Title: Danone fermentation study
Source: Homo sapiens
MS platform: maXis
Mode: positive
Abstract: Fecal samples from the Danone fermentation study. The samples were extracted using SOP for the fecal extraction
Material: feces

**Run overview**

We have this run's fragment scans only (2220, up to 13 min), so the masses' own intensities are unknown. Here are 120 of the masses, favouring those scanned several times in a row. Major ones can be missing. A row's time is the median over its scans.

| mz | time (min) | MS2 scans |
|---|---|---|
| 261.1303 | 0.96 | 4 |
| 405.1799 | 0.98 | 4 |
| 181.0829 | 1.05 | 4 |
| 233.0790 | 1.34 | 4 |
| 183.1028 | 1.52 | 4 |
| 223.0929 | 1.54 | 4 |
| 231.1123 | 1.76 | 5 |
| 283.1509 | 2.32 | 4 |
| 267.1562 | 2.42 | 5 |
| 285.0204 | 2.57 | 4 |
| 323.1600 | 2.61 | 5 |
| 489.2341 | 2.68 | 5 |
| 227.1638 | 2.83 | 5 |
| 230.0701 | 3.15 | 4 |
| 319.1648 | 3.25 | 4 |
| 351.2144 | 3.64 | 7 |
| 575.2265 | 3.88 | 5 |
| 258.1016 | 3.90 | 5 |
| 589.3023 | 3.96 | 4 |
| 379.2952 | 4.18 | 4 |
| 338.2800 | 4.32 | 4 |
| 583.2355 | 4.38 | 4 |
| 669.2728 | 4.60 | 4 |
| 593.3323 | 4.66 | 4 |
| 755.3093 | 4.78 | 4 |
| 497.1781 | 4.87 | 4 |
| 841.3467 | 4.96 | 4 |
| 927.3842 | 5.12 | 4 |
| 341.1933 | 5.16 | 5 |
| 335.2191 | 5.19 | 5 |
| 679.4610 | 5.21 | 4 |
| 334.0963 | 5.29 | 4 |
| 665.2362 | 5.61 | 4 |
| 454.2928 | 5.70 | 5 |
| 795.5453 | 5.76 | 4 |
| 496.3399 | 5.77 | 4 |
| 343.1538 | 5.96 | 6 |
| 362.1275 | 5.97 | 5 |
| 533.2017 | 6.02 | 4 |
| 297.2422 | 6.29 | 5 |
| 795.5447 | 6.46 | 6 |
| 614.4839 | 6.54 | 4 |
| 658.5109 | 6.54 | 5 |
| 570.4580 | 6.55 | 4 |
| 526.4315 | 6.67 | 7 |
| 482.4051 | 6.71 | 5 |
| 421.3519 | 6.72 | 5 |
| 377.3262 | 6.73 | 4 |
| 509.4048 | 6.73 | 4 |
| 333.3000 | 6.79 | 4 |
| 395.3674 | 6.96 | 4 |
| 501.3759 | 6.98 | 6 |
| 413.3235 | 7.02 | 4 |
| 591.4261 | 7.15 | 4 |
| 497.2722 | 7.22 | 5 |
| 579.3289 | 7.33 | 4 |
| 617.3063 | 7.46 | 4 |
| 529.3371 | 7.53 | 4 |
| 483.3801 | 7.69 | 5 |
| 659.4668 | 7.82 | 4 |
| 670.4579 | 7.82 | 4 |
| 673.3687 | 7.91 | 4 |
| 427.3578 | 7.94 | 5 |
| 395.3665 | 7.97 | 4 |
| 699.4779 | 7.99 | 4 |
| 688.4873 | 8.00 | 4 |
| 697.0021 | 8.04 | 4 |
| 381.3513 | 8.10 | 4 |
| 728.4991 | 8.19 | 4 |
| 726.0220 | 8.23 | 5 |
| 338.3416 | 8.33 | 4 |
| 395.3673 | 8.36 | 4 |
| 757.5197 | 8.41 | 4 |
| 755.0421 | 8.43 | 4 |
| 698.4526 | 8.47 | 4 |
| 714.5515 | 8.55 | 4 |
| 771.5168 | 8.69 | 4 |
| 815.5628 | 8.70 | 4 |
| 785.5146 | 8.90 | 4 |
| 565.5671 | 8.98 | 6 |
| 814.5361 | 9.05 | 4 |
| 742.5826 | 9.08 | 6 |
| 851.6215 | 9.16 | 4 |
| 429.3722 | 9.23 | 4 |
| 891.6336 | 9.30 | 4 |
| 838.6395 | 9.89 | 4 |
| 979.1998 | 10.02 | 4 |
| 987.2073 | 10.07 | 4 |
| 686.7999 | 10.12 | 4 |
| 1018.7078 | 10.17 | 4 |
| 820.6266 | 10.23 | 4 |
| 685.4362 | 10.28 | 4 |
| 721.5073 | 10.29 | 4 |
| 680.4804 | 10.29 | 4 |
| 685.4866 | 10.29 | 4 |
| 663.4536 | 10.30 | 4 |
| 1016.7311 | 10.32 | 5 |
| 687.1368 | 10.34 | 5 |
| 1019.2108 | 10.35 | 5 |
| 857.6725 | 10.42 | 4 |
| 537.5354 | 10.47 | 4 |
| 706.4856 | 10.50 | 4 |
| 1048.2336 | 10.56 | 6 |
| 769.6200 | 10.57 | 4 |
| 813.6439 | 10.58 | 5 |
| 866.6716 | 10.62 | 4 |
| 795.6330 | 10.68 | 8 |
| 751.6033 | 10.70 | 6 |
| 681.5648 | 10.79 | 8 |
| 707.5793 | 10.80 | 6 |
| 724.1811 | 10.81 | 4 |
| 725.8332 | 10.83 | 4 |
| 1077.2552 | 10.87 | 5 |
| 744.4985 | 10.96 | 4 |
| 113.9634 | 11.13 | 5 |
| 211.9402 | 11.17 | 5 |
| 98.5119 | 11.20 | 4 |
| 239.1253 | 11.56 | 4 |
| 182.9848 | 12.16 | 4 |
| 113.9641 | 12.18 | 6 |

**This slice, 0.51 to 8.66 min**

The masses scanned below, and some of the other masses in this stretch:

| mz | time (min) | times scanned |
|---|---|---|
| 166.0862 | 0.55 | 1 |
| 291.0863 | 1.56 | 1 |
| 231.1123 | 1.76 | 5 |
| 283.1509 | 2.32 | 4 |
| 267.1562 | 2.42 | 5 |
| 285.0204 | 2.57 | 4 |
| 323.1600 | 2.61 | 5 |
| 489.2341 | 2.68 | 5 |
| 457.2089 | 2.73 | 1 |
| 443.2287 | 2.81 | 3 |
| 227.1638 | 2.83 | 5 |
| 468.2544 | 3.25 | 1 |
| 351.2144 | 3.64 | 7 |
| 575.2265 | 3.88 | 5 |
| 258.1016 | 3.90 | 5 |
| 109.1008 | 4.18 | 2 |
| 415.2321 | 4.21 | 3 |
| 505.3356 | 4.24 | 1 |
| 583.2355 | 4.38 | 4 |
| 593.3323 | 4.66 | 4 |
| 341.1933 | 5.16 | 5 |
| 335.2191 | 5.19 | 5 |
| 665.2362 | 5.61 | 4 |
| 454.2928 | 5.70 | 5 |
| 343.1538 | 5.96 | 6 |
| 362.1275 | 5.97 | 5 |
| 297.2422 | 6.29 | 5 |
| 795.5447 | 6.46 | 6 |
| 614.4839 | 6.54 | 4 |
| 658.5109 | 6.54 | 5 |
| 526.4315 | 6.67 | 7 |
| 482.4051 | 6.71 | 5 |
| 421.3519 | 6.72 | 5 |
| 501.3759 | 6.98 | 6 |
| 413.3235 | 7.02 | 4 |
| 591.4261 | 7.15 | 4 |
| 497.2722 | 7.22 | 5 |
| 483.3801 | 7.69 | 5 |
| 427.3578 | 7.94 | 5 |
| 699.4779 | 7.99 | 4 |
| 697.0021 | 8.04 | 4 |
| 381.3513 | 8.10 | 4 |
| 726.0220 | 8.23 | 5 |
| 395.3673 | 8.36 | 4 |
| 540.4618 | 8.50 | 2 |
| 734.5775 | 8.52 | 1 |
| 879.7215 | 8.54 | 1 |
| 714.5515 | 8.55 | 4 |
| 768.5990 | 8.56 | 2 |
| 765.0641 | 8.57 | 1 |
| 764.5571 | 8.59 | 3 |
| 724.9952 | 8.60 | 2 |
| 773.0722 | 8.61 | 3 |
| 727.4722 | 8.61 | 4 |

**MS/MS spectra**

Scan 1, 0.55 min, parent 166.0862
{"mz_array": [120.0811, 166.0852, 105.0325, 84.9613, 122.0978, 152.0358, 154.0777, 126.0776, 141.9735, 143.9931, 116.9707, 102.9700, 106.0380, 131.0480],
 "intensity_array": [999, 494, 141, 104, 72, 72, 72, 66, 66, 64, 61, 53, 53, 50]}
C9H12NO2+; most likely C9H11NO2 as [M+H]+. No structure assigned. (p = 0.96).
Annotated peaks: m/z 166.0852 C9H12NO2+ (precursor); m/z 131.0480 C9H7O+ loss of H2O + NH3; m/z 120.0811 C8H10N+ loss of CH2O2; m/z 105.0325 C7H5O+ loss of C2H7NO
Chance of each structure for C9H11NO2 [M+H]+: Phenylalanine, NC(Cc1ccccc1)C(=O)O (0.34); something else (0.66)

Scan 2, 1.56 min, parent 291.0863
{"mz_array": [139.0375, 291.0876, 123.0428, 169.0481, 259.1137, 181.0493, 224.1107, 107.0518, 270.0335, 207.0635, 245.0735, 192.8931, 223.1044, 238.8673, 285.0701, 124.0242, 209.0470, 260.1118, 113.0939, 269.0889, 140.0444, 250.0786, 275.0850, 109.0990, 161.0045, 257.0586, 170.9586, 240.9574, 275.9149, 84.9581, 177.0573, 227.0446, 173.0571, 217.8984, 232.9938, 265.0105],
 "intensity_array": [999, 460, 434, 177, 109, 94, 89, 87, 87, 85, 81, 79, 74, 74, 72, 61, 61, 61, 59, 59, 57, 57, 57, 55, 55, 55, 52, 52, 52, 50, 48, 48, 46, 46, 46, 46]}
Composition C15H15O6+; not identified further. (p = 1.00).
Annotated peaks: m/z 291.0876 C15H15O6+ (precursor); m/z 207.0635 C11H11O4+ loss of C4H4O2; m/z 181.0493 C9H9O4+; m/z 169.0481 C8H9O4+; m/z 139.0375 C7H7O3+; m/z 123.0428 C7H7O2+
Chance of each structure for C15H14O6 [M+H]+: epicatechin, Oc1cc(O)c2c(c1)OC(c1ccc(O)c(O)c1)C(O)C2 (0.26); 3`,4,4`,5,7-Pentahydroxyflavan, Oc1cc(O)c2c(c1)OC(c1ccc(O)c(O)c1)CC2O (0.04); something else (0.70)

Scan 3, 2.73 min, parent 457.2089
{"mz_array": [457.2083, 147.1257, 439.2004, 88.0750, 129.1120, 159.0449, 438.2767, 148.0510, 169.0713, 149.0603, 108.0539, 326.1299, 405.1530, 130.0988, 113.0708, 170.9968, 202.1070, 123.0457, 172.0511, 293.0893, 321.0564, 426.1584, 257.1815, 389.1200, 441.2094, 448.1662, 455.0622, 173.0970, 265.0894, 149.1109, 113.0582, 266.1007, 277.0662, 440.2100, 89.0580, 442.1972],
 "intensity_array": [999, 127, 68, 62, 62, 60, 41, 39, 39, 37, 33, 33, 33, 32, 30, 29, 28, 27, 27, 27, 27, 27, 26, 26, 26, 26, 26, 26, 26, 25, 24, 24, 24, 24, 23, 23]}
Low-mass fragments fit 129.1120 C5H13N4+, 113.0708 C5H9N2O+, 88.0750 C4H10NO+. No formula scored well. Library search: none.

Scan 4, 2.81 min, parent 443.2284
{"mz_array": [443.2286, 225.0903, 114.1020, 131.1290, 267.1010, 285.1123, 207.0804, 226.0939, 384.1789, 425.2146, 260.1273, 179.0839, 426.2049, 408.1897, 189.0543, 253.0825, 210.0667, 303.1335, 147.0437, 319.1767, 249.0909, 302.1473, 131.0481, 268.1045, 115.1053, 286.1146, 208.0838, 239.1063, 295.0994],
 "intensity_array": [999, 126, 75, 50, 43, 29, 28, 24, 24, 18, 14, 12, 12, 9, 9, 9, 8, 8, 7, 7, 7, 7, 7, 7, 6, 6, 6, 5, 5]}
C23H31N4O5+; most likely C23H30N4O5 as [M+H]+. No structure assigned. (p = 0.91).
Annotated peaks: m/z 443.2286 C23H31N4O5+ (precursor); m/z 425.2146 C23H29N4O4+ loss of H2O; m/z 408.1897 C23H26N3O4+ loss of H2O + NH3; m/z 384.1789 C22H26NO5+ loss of CH5N3; m/z 303.1335 C16H19N2O4+; m/z 302.1473 C16H20N3O3+; m/z 285.1123 C17H17O4+; m/z 267.1010 C17H15O3+; m/z 260.1273 C15H18NO3+; m/z 249.0909 C17H13O2+; m/z 239.1063 C16H15O2+; m/z 225.0903 C15H13O2+; m/z 207.0804 C15H11O+; m/z 189.0543 C11H9O3+; m/z 179.0839 C14H11+; m/z 147.0437 C9H7O2+; m/z 131.1290 C5H15N4+; m/z 131.0481 C9H7O+; m/z 114.1020 C5H12N3+

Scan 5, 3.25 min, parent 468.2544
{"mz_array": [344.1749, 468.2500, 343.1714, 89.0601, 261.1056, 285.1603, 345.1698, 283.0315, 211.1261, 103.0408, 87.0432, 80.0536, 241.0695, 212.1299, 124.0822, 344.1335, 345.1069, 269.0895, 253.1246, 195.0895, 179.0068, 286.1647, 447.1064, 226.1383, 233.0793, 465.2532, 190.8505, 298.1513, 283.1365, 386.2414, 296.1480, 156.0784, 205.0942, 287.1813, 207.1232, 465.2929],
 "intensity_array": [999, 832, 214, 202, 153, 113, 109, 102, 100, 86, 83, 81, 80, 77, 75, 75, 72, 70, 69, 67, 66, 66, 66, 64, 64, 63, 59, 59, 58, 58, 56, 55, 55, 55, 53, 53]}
Low-mass fragments fit 89.0601 C4H9O2+, 87.0432 C4H7O2+. Possible markers: 89.0601 (polyethylene glycol unit). No formula scored well. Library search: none.

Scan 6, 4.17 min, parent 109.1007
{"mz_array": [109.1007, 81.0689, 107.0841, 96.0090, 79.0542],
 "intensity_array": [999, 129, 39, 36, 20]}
Composition C8H13+; not identified further. This scan alone may not settle the call. (p = 0.94).
Annotated peaks: m/z 109.1007 C8H13+ (precursor); m/z 81.0689 C6H9+ loss of C2H4; m/z 79.0542 C6H7+ loss of C2H6

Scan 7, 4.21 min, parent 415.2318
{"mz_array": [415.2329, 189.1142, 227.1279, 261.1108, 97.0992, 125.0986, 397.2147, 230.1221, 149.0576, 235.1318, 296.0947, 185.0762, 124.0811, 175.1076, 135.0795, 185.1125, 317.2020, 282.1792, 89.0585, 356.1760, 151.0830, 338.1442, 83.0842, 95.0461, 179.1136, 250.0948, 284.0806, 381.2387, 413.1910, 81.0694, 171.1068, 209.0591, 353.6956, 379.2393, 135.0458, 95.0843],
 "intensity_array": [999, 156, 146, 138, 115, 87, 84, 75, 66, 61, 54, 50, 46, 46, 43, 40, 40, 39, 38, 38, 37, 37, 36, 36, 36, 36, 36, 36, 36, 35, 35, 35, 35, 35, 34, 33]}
Composition C21H35O8+; not identified further. This scan alone may not settle the call.

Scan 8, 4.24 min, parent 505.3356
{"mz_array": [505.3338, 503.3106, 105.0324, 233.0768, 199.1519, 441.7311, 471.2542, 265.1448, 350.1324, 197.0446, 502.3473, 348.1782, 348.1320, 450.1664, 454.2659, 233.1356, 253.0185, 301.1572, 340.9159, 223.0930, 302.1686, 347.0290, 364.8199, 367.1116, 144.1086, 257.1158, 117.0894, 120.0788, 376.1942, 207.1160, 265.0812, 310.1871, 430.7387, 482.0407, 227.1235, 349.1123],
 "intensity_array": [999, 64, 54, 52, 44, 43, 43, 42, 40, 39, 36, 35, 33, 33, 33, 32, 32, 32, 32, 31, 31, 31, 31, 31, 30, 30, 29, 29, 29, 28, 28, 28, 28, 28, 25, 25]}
Tentative composition C24H50NaO9+. This ion alone may not settle the call.

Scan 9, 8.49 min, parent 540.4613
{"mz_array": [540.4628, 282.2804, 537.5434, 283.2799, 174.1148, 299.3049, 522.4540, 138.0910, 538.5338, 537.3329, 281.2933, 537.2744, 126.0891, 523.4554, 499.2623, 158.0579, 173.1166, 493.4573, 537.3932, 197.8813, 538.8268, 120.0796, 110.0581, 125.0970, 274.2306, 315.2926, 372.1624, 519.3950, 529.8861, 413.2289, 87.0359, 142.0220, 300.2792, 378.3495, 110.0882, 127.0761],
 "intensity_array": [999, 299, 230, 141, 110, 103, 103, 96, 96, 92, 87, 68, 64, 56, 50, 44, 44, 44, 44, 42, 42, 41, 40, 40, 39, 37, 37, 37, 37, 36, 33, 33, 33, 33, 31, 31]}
Tentative composition C32H62NO5+. This scan alone may not settle the call.

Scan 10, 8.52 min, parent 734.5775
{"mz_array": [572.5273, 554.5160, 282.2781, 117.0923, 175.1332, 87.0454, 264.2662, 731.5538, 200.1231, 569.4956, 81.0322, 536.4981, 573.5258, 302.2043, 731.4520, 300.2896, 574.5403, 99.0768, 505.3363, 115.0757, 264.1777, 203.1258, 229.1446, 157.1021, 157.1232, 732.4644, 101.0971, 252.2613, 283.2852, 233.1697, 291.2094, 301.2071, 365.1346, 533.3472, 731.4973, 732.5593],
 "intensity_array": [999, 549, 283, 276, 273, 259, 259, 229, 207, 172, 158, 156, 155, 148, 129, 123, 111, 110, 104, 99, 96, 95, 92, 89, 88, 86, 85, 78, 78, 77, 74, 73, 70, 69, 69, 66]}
Composition C40H80NO10+; not identified further.

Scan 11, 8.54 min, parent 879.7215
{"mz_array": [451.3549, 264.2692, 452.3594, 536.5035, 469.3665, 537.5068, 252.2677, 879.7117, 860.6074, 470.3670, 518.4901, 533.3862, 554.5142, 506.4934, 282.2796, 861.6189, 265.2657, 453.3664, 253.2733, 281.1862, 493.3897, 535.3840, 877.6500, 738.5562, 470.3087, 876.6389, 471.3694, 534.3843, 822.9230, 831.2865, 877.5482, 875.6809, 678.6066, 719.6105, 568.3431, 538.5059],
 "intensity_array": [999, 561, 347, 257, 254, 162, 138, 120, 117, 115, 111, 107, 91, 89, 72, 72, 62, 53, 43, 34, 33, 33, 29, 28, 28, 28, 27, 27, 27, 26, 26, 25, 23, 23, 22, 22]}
Tentative composition C58H96NaO4+. (p = 0.51).
Annotated peaks: m/z 879.7117 C58H96NaO4+ (precursor); m/z 469.3665 C31H49O3+; m/z 453.3664 C29H50NaO2+

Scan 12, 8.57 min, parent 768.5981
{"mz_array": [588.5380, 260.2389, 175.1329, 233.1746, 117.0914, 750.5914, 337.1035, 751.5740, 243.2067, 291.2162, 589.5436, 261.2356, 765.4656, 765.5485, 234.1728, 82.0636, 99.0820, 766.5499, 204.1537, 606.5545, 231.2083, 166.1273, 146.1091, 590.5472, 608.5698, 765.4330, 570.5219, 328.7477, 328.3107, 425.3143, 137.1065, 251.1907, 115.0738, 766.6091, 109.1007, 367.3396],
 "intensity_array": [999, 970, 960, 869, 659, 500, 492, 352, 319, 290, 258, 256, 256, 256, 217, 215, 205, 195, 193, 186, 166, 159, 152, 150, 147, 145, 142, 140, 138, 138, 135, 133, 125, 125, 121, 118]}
Tentative composition C44H82NO9+.

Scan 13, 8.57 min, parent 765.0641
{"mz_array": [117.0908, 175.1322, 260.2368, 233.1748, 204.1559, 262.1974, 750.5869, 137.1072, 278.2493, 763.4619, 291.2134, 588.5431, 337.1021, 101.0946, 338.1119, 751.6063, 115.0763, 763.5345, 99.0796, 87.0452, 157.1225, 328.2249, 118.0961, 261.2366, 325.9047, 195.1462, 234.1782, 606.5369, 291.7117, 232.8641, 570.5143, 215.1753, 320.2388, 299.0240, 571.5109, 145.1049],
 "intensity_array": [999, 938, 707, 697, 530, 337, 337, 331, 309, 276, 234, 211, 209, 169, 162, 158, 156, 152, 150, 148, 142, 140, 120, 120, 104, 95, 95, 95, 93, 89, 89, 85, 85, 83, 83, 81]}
Low-mass fragments fit 157.1225 C9H17O2+, 137.1072 C8H13N2+, 117.0908 C6H13O2+. No formula scored well. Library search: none.

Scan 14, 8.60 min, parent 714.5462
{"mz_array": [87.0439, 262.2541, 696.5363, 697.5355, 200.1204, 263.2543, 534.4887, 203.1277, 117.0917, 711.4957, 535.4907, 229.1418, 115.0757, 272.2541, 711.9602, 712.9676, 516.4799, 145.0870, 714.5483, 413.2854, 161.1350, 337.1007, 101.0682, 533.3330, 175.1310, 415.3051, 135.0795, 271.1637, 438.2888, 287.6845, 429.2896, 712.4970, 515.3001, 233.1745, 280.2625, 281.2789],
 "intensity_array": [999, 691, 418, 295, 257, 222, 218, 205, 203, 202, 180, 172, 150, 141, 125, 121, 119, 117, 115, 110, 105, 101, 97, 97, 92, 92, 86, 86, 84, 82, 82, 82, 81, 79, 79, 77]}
Tentative composition C40H76NO9+. This scan alone may not settle the call.

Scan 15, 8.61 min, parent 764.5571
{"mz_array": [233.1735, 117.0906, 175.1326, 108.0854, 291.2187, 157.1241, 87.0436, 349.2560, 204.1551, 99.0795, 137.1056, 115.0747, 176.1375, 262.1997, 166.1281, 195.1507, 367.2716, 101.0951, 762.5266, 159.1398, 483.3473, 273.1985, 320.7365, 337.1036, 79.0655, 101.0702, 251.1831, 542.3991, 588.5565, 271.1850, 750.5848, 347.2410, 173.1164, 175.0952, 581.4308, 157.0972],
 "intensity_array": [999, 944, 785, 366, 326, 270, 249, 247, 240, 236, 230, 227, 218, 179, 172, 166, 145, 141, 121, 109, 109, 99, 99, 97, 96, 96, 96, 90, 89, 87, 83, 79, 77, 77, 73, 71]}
A weak lead: PC 36:4, C44H80NO8P, [M+H-H2O]+. This scan alone may not settle the call. (p = 0.67).
Annotated peaks: m/z 581.4308 C34H62O5P+; m/z 483.3473 C31H47O4+; m/z 367.2716 C21H37NO4+•; m/z 291.2187 C18H29NO2+•; m/z 262.1997 C13H28NO4+; m/z 233.1735 C12H25O4+; m/z 175.1326 C9H19O3+; m/z 175.0952 C8H15O4+; m/z 173.1164 C9H17O3+; m/z 117.0906 C6H13O2+; m/z 115.0747 C6H11O2+; m/z 101.0951 C6H13O+; m/z 99.0795 C6H11O+; m/z 87.0436 C4H7O2+

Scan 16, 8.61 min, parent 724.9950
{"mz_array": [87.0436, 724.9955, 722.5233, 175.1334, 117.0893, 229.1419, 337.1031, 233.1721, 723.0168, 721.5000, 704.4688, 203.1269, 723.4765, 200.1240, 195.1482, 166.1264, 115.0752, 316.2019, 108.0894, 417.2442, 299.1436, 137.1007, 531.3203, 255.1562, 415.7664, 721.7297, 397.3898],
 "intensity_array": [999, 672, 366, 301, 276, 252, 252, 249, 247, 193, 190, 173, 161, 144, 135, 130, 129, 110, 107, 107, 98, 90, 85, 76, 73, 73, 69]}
Low-mass fragments fit 115.0752 C6H11O2+, 87.0436 C4H7O2+. No formula scored well. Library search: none.

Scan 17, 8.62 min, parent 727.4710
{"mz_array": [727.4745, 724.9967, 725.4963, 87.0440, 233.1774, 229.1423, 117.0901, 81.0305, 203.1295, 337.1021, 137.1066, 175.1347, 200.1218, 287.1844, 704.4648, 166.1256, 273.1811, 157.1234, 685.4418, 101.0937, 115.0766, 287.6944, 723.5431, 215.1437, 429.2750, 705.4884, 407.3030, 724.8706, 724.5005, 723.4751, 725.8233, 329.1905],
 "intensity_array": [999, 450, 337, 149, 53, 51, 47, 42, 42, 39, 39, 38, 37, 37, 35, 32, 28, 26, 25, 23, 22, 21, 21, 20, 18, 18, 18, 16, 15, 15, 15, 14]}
Low-mass fragments fit 137.1066 C8H13N2+, 87.0440 C4H7O2+. No formula scored well. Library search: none.

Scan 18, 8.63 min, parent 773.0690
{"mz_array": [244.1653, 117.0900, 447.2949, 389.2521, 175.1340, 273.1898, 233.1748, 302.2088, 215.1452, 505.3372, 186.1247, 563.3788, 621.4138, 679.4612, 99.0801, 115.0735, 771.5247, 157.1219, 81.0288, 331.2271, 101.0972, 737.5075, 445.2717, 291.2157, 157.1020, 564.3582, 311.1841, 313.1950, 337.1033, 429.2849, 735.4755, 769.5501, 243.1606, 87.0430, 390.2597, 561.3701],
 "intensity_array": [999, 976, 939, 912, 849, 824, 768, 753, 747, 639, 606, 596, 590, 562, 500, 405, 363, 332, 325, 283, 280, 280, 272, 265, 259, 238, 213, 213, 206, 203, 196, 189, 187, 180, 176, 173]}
Low-mass fragments fit 157.1219 C9H17O2+, 99.0801 C6H11O+, 87.0430 C4H7O2+. No formula scored well. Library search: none.

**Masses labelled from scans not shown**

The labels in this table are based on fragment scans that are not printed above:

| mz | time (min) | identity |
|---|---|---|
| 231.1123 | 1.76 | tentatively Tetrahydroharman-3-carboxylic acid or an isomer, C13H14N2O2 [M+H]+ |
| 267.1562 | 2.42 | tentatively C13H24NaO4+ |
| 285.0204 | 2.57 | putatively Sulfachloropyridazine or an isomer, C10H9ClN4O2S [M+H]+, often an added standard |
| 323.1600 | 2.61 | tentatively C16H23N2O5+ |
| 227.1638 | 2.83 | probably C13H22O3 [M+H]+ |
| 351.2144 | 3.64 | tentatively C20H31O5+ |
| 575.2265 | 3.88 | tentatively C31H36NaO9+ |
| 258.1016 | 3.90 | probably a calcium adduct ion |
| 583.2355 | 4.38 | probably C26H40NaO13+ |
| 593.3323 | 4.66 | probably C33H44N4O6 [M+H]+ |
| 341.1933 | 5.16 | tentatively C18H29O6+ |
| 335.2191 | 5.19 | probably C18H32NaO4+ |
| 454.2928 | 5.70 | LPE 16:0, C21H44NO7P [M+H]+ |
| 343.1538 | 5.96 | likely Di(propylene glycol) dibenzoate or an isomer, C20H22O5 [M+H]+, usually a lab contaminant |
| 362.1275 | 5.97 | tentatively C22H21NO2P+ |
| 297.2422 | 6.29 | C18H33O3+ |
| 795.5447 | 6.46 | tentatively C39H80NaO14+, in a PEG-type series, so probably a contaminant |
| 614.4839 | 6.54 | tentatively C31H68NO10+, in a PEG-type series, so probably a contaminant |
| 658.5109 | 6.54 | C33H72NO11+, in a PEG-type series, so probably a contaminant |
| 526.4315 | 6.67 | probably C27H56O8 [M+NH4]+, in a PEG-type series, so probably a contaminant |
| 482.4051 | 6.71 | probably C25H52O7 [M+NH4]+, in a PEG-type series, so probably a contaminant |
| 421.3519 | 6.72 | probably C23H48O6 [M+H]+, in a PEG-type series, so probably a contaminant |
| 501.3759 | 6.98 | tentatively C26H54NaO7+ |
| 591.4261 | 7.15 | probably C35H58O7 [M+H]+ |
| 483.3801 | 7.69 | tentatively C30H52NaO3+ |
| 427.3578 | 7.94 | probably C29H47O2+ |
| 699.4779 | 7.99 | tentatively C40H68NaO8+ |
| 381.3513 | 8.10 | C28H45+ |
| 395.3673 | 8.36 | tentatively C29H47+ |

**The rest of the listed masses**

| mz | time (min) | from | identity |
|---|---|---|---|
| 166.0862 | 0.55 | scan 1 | probably C9H11NO2 [M+H]+ |
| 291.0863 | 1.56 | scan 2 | C15H15O6+ |
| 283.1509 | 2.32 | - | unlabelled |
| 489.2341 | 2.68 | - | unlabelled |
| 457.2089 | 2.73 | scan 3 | unlabelled |
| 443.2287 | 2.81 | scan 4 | probably C23H30N4O5 [M+H]+ |
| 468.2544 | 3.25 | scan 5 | unlabelled |
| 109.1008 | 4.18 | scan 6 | probably C8H13+ |
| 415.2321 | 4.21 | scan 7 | probably C21H35O8+ |
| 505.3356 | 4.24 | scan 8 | tentatively C24H50NaO9+ |
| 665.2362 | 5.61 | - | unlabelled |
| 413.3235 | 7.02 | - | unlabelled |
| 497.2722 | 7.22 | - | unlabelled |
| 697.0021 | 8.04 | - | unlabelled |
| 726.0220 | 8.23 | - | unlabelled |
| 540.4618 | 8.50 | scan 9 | tentatively C32H62NO5+ |
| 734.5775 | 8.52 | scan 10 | probably C40H80NO10+ |
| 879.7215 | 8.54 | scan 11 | tentatively C58H96NaO4+ |
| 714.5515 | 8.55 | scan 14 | tentatively C40H76NO9+ |
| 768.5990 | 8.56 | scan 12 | tentatively C44H82NO9+ |
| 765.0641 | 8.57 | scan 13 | unlabelled |
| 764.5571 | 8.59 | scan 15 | tentatively PC 36:4, C44H80NO8P [M+H-H2O]+ |
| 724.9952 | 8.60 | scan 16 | unlabelled |
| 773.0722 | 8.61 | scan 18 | unlabelled |
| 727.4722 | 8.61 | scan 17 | unlabelled |